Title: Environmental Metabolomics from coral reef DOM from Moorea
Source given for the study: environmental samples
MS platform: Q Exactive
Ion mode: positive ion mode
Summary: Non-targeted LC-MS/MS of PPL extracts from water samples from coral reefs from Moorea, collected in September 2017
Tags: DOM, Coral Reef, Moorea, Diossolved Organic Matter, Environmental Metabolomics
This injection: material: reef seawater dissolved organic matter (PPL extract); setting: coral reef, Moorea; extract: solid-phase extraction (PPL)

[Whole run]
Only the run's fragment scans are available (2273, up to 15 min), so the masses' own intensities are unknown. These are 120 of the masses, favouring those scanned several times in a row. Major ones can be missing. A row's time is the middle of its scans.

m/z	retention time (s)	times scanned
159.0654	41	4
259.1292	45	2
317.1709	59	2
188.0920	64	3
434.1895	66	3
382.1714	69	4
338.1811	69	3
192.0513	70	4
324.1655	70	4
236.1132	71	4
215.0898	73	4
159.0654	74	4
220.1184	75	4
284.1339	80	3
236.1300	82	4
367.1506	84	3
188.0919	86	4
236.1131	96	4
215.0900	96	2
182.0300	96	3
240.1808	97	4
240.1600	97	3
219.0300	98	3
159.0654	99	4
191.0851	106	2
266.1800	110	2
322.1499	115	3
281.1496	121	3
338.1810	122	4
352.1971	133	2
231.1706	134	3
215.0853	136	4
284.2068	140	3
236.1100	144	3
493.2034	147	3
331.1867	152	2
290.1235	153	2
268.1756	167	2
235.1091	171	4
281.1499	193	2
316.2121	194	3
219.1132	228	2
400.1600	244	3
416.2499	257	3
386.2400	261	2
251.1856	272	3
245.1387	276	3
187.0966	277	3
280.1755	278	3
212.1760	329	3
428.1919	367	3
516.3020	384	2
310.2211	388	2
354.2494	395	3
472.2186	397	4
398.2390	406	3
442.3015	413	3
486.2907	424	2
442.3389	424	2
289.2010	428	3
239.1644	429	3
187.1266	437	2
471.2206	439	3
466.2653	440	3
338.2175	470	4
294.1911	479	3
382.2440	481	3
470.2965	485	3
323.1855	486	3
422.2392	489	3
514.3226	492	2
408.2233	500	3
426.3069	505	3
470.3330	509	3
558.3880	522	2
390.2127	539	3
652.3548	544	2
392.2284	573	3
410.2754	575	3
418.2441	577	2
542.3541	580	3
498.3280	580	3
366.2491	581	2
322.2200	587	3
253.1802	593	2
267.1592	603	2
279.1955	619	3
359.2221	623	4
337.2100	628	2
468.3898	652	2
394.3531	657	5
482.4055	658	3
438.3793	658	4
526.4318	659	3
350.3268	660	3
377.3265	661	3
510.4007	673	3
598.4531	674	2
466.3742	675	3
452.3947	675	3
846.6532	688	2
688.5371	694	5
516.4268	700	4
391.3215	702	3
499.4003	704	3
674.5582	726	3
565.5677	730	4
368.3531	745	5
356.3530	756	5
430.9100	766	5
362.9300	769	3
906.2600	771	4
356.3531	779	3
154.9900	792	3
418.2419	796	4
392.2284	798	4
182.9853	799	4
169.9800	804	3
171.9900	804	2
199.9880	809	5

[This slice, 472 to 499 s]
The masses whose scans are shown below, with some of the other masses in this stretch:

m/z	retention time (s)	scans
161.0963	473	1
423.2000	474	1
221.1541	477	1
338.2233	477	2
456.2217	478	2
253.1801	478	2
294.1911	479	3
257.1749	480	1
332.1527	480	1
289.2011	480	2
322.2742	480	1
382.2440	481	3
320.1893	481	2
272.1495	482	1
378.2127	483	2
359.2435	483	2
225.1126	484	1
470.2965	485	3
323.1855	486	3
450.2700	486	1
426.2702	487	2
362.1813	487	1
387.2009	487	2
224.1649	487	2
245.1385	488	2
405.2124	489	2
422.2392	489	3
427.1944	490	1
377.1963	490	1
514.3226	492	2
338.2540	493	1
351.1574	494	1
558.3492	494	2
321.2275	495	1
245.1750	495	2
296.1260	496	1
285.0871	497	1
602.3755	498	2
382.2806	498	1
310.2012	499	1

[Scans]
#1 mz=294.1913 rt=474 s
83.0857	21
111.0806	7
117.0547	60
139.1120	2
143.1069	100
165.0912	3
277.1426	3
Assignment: Ion formula probably C13H28NO6+.
Peaks:
83.0857 C6H11+
111.0806 C7H11O+
117.0547 C5H9O3+
143.1069 C8H15O2+

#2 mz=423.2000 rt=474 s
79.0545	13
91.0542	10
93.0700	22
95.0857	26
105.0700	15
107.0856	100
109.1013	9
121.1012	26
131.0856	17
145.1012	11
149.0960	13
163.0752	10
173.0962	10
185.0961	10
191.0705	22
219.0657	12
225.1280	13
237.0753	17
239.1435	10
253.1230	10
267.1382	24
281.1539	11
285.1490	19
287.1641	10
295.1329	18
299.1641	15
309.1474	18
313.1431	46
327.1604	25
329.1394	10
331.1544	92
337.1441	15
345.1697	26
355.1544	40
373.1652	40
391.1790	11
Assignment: Ion formula probably C20H32NaO8+. Another ion of the same compound would help confirm this.
Peaks:
79.0545 C6H7+
91.0542 C7H7+
93.0700 C7H9+
95.0857 C7H11+
105.0700 C8H9+
107.0856 C8H11+
109.1013 C8H13+
121.1012 C9H13+
131.0856 C10H11+
145.1012 C11H13+
149.0960 C10H13O+
163.0752 C10H11O2+
173.0962 C12H13O+
185.0961 C13H13O+
191.0705 C11H11O3+
219.0657 C12H11O4+
225.1280 C16H17O+
237.0753 C12H13O5+
239.1435 C17H19O+
253.1230 C17H17O2+
267.1382 C18H19O2+
281.1539 C19H21O2+
285.1490 C18H21O3+
287.1641 C18H23O3+
295.1329 C19H19O3+
299.1641 C19H23O3+
313.1431 C19H21O4+
327.1604 C20H23O4+
331.1544 C19H23O5+
345.1697 C20H25O5+

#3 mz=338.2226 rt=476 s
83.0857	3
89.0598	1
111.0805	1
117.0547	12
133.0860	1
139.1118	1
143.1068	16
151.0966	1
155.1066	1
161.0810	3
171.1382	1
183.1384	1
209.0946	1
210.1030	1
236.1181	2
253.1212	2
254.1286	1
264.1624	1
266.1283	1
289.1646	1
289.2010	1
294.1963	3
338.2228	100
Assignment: Low-mass fragments fit 143.1068 C8H15O2+, 139.1118 C9H15O+, 117.0547 C5H9O3+, 111.0805 C7H11O+, 89.0598 C4H9O2+, 83.0857 C6H11+.

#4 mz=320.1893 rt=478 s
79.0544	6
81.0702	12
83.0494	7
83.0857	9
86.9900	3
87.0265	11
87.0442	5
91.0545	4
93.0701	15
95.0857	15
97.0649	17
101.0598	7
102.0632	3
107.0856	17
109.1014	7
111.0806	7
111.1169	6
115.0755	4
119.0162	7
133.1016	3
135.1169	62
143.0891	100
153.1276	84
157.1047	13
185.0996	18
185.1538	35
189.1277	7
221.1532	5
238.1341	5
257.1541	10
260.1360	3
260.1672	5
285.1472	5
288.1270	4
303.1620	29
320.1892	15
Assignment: Ion formula C15H30NO4S+; adduct and structure open.
Peaks:
79.0544 C6H7+
81.0702 C6H9+
83.0494 C5H7O+
83.0857 C6H11+
87.0265 C4H7S+
87.0442 C4H7O2+
91.0545 C7H7+
93.0701 C7H9+
95.0857 C7H11+
97.0649 C6H9O+
101.0598 C5H9O2+
107.0856 C8H11+
109.1014 C8H13+
111.0806 C7H11O+
111.1169 C8H15+
119.0162 C4H7O2S+
135.1169 C10H15+
143.0891 C8H15S+
153.1276 C10H17O+
157.1047 C9H17S+
185.0996 C10H17OS+
185.1538 C11H21O2+
189.1277 C13H17O+
221.1532 C14H21O2+
260.1672 C13H26NO2S+ (C2H4O2 lost)
303.1620 C15H27O4S+ (NH3 lost)
320.1892 C15H30NO4S+ (precursor)

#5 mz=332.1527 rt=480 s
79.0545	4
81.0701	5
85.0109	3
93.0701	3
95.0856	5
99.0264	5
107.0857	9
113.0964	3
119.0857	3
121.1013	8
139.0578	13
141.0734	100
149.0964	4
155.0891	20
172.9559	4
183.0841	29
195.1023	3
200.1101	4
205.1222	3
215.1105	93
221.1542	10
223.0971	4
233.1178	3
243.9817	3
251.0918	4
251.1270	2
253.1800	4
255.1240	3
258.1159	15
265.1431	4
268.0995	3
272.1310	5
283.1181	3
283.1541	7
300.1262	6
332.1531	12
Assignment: Likely formula C15H25NO5S ([M+H]+, ion C15H26NO5S+).
Peaks:
81.0701 C6H9+
95.0856 C7H11+
99.0264 C5H7S+
107.0857 C8H11+
121.1013 C9H13+
139.0578 C8H11S+
141.0734 C8H13S+
149.0964 C10H13O+
155.0891 C9H15S+
183.0841 C10H15OS+
215.1105 C11H19O2S+
221.1542 C14H21O2+
258.1159 C12H20NO3S+ (C3H6O2 lost)
265.1431 C15H21O4+
272.1310 C13H22NO3S+ (C2H4O2 lost)
283.1541 C15H23O5+ (H3NS lost)
300.1262 C14H22NO4S+ (CH4O lost)
332.1531 C15H26NO5S+ (precursor)

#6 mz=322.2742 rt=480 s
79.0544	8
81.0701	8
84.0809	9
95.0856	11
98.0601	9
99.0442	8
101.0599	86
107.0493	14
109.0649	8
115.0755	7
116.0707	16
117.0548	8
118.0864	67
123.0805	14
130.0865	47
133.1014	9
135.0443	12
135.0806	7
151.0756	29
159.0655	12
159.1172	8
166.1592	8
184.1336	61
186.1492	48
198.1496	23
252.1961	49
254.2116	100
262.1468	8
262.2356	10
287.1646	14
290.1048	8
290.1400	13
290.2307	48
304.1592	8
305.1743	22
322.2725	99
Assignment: Likely formula C20H35NO2 ([M+H]+, ion C20H36NO2+).
Peaks:
79.0544 C6H7+
81.0701 C6H9+
84.0809 C5H10N+
95.0856 C7H11+
98.0601 C5H8NO+
99.0442 C5H7O2+
101.0599 C5H9O2+
107.0493 C7H7O+
109.0649 C7H9O+
115.0755 C6H11O2+
116.0707 C5H10NO2+
118.0864 C5H12NO2+
123.0805 C8H11O+
130.0865 C6H12NO2+
133.1014 C10H13+
135.0443 C8H7O2+
135.0806 C9H11O+
151.0756 C9H11O2+
159.1172 C12H15+
166.1592 C11H20N+
184.1336 C10H18NO2+
186.1492 C10H20NO2+
198.1496 C11H20NO2+
252.1961 C15H26NO2+ (C5H10 lost)
254.2116 C15H28NO2+ (C5H8 lost)
322.2725 C20H36NO2+ (precursor)

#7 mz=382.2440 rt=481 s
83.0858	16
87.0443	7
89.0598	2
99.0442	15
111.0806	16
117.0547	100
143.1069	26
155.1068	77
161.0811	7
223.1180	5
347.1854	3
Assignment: Likely formula C17H32O8 ([M+NH4]+, ion C17H36NO8+). Class: Carboxylic acids and derivatives.
Peaks:
83.0858 C6H11+
87.0443 C4H7O2+
99.0442 C5H7O2+
111.0806 C7H11O+
117.0547 C5H9O3+
143.1069 C8H15O2+
155.1068 C9H15O2+
161.0811 C7H13O4+
223.1180 C9H19O6+

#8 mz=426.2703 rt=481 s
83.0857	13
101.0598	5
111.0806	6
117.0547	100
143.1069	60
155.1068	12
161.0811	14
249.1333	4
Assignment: Likely formula C19H36O9 ([M+NH4]+, ion C19H40NO9+).
Possible structures for C19H36O9 [M+NH4]+ (probability):
COC(=O)CCCCCCOCCOCCOCCOCCOCC(=O)OC (in silico) 11%
something else 89%
Peaks:
83.0857 C6H11+
101.0598 C5H9O2+
111.0806 C7H11O+
117.0547 C5H9O3+
143.1069 C8H15O2+
155.1068 C9H15O2+
161.0811 C7H13O4+

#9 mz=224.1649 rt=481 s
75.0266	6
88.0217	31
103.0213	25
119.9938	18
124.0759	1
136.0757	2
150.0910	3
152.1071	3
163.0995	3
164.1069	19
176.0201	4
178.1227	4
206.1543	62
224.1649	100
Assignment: Likely formula C13H21NO2 ([M+H]+, ion C13H22NO2+).
Peaks:
150.0910 C9H12NO+ (C4H10O lost)
152.1071 C9H14NO+ (C4H8O lost)
164.1069 C10H14NO+ (C3H8O lost)
178.1227 C11H16NO+ (C2H6O lost)
206.1543 C13H20NO+ (H2O lost)
224.1649 C13H22NO2+ (precursor)

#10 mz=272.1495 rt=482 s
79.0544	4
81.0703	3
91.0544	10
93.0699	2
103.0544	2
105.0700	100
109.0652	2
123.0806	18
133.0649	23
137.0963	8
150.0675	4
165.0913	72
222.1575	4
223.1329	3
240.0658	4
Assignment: Likely formula C13H18O5 ([M+NH4]+, ion C13H22NO5+).
Peaks:
79.0544 C6H7+
91.0544 C7H7+
105.0700 C8H9+
123.0806 C8H11O+
133.0649 C9H9O+
137.0963 C9H13O+
165.0913 C10H13O2+

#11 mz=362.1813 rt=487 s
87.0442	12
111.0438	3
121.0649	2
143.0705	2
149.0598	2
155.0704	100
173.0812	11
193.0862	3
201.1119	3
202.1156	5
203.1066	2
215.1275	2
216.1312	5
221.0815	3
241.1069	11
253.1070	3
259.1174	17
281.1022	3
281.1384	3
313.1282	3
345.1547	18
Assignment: Likely formula C16H24O8 ([M+NH4]+, ion C16H28NO8+).
Possible structures for C16H24O8 [M+NH4]+ (probability):
CC1CC(=O)OC(C)CC(=O)OC(C)CC(=O)OC(C)CC(=O)O1 16%
something else 84%
Peaks:
87.0442 C4H7O2+
155.0704 C8H11O3+
173.0812 C8H13O4+
241.1069 C12H17O5+
259.1174 C12H19O6+
345.1547 C16H25O8+ (NH3 lost)

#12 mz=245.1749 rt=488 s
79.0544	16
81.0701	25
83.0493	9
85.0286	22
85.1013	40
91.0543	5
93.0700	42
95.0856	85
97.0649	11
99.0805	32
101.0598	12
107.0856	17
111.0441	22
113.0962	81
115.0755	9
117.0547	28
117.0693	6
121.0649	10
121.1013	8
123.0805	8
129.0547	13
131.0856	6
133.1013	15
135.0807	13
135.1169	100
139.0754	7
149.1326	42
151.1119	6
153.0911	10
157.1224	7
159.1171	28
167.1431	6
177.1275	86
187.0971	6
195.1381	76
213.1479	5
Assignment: Likely formula C13H24O4 ([M+H]+, ion C13H25O4+).
Peaks:
79.0544 C6H7+
81.0701 C6H9+
83.0493 C5H7O+
85.0286 C4H5O2+
85.1013 C6H13+
91.0543 C7H7+
93.0700 C7H9+
95.0856 C7H11+
97.0649 C6H9O+
99.0805 C6H11O+
101.0598 C5H9O2+
107.0856 C8H11+
111.0441 C6H7O2+
113.0962 C7H13O+
115.0755 C6H11O2+
117.0547 C5H9O3+
117.0693 C9H9+
121.0649 C8H9O+
121.1013 C9H13+
123.0805 C8H11O+
129.0547 C6H9O3+
131.0856 C10H11+
133.1013 C10H13+
135.1169 C10H15+
149.1326 C11H17+
151.1119 C10H15O+
157.1224 C9H17O2+ (C4H8O2 lost)
159.1171 C12H15+
167.1431 C11H19O+ (C2H6O3 lost)
177.1275 C12H17O+
187.0971 C9H15O4+ (C4H10 lost)
195.1381 C12H19O2+
213.1479 C12H21O3+ (CH4O lost)

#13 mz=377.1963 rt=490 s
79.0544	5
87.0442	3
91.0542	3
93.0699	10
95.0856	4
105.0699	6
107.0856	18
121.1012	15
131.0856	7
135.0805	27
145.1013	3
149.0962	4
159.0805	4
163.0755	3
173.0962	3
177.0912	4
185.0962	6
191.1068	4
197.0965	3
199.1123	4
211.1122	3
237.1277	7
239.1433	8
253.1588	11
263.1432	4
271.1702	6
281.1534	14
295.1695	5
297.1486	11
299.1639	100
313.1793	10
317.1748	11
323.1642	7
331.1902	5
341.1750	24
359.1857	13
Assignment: Ion formula C21H29O6+; adduct and structure open.
Peaks:
79.0544 C6H7+
93.0699 C7H9+
105.0699 C8H9+
107.0856 C8H11+
121.1012 C9H13+
131.0856 C10H11+
135.0805 C9H11O+
149.0962 C10H13O+
159.0805 C11H11O+
185.0962 C13H13O+
239.1433 C17H19O+
253.1588 C18H21O+
263.1432 C19H19O+
271.1702 C18H23O2+
281.1534 C19H21O2+
295.1695 C20H23O2+
297.1486 C19H21O3+
299.1639 C19H23O3+ (C2H6O3 lost)
313.1793 C20H25O3+ (CH2O2 + H2O lost)
317.1748 C19H25O4+ (C2H4O2 lost)
323.1642 C21H23O3+ (3 H2O lost)
331.1902 C20H27O4+ (CH2O2 lost)
341.1750 C21H25O4+ (2 H2O lost)
359.1857 C21H27O5+ (H2O lost)

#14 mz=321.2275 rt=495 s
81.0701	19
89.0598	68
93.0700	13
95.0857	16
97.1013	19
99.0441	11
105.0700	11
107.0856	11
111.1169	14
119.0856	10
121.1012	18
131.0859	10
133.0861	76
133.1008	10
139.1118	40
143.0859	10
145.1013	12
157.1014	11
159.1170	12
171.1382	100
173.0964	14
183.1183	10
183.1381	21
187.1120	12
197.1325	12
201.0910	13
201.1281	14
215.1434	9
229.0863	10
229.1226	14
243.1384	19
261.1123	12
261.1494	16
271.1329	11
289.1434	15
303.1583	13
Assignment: Likely formula C16H32O6 ([M+H]+, ion C16H33O6+).
Peaks:
81.0701 C6H9+
89.0598 C4H9O2+
93.0700 C7H9+
95.0857 C7H11+
97.1013 C7H13+
99.0441 C5H7O2+
105.0700 C8H9+
107.0856 C8H11+
111.1169 C8H15+
119.0856 C9H11+
121.1012 C9H13+
131.0859 C10H11+
133.0861 C6H13O3+
133.1008 C10H13+
139.1118 C9H15O+
143.0859 C11H11+
145.1013 C11H13+
157.1014 C12H13+
159.1170 C12H15+
171.1382 C10H19O2+
173.0964 C12H13O+

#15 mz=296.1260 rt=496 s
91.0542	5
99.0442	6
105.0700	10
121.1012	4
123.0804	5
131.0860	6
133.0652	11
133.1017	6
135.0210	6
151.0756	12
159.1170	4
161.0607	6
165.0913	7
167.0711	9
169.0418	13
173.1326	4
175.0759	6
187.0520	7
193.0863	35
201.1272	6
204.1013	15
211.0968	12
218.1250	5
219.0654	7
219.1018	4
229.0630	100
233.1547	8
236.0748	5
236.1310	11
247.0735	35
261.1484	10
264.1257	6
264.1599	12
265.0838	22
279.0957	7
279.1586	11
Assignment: Likely calcium adduct ion: CaC10H23N3O3Na+.

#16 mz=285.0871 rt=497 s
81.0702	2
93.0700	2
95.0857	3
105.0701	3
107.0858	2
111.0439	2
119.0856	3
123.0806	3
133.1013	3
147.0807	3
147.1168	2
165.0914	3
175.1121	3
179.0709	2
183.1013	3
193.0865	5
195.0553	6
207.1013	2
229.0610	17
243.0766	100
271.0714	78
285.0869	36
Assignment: Likely formula C15H12N2O4 ([M+H]+, ion C15H13N2O4+).
Possible structures for C15H12N2O4 [M+H]+ (probability):
dimethyl 9H-pyrido[3,4-b]indole-1,3-dicarboxylate, COC(=O)c1cc2c([nH]c3ccccc32)c(C(=O)OC)n1 37%
methyl 4-acetyloxy-9H-pyrido[3,4-b]indole-1-carboxylate, COC(=O)c1ncc(OC(C)=O)c2c1[nH]c1ccccc12 9%
methyl 6-methoxy-1-oxo-4H-4,7-phenanthroline-3-carboxylate, COC(=O)c1cc(=O)c2c(cc(OC)c3ncccc32)[nH]1 3%
something else 51%
Peaks:
195.0553 C12H7N2O+ (C3H6O3 lost)
229.0610 C12H9N2O3+ (C3H4O lost)
243.0766 C13H11N2O3+ (C2H2O lost)
271.0714 C14H11N2O4+ (CH2 lost)
285.0869 C15H13N2O4+ (precursor)

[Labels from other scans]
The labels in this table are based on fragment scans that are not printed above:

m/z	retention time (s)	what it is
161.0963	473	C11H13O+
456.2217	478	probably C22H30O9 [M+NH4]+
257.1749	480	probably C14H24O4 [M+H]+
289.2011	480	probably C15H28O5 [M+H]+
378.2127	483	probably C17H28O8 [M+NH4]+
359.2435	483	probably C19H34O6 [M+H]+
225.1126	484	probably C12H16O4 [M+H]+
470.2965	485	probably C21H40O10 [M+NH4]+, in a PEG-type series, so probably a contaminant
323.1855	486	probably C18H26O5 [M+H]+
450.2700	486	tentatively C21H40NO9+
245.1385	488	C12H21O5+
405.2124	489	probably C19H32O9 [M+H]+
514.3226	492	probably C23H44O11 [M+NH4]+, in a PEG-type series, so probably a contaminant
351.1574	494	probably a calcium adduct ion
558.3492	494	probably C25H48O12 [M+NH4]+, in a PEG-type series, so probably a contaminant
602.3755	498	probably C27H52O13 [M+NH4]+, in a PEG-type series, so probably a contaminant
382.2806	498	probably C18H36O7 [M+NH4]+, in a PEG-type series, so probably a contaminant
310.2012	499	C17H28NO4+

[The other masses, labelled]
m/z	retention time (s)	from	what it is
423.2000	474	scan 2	tentatively C20H32NaO8+
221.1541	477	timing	probably [M+H-2H2O]+ of the molecule that gives 257.1749 (C14H24O4)
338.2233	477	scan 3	not assigned
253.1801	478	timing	probably [M+H-2H2O]+ of the molecule that gives 289.2011 (C15H28O5)
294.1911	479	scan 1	tentatively C13H28NO6+, in a PEG-type series, so probably a contaminant
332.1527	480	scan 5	probably C15H25NO5S [M+H]+
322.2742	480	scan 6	probably C20H35NO2 [M+H]+
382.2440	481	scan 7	probably C17H32O8 [M+NH4]+, in a PEG-type series, so probably a contaminant
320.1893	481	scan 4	C15H30NO4S+
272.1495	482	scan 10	probably C13H18O5 [M+NH4]+
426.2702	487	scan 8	probably C19H36O9 [M+NH4]+, in a PEG-type series, so probably a contaminant
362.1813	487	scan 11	probably C16H24O8 [M+NH4]+
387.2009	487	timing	probably [M+H-H2O]+ of the molecule that gives 405.2124 (C19H32O9)
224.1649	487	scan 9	probably C13H21NO2 [M+H]+
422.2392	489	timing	probably [M+NH4]+ of the molecule that gives 405.2124 (C19H32O9)
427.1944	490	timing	probably [M+Na]+ of the molecule that gives 405.2124 (C19H32O9)
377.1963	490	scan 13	C21H29O6+
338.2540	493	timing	probably [M+NH4]+ of the molecule that gives 321.2275 (C16H32O6)
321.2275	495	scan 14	probably C16H32O6 [M+H]+
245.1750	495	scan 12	probably C13H24O4 [M+H]+
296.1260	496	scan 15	probably a calcium adduct ion
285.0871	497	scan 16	probably C15H12N2O4 [M+H]+

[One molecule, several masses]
- At 480 s, 2 masses probably come from one molecule, C14H24O4: 257.1749 [M+H]+ and 221.1541 [M+H-2H2O]+.
- At 480 s, 2 masses probably come from one molecule, C15H28O5: 289.2011 [M+H]+ and 253.1801 [M+H-2H2O]+.
- At 489 s, 4 masses probably come from one molecule, C19H32O9: 405.2124 [M+H]+, 427.1944 [M+Na]+, 422.2392 [M+NH4]+ and 387.2009 [M+H-H2O]+.
- At 495 s, 2 masses probably come from one molecule, C16H32O6: 321.2275 [M+H]+ and 338.2540 [M+NH4]+.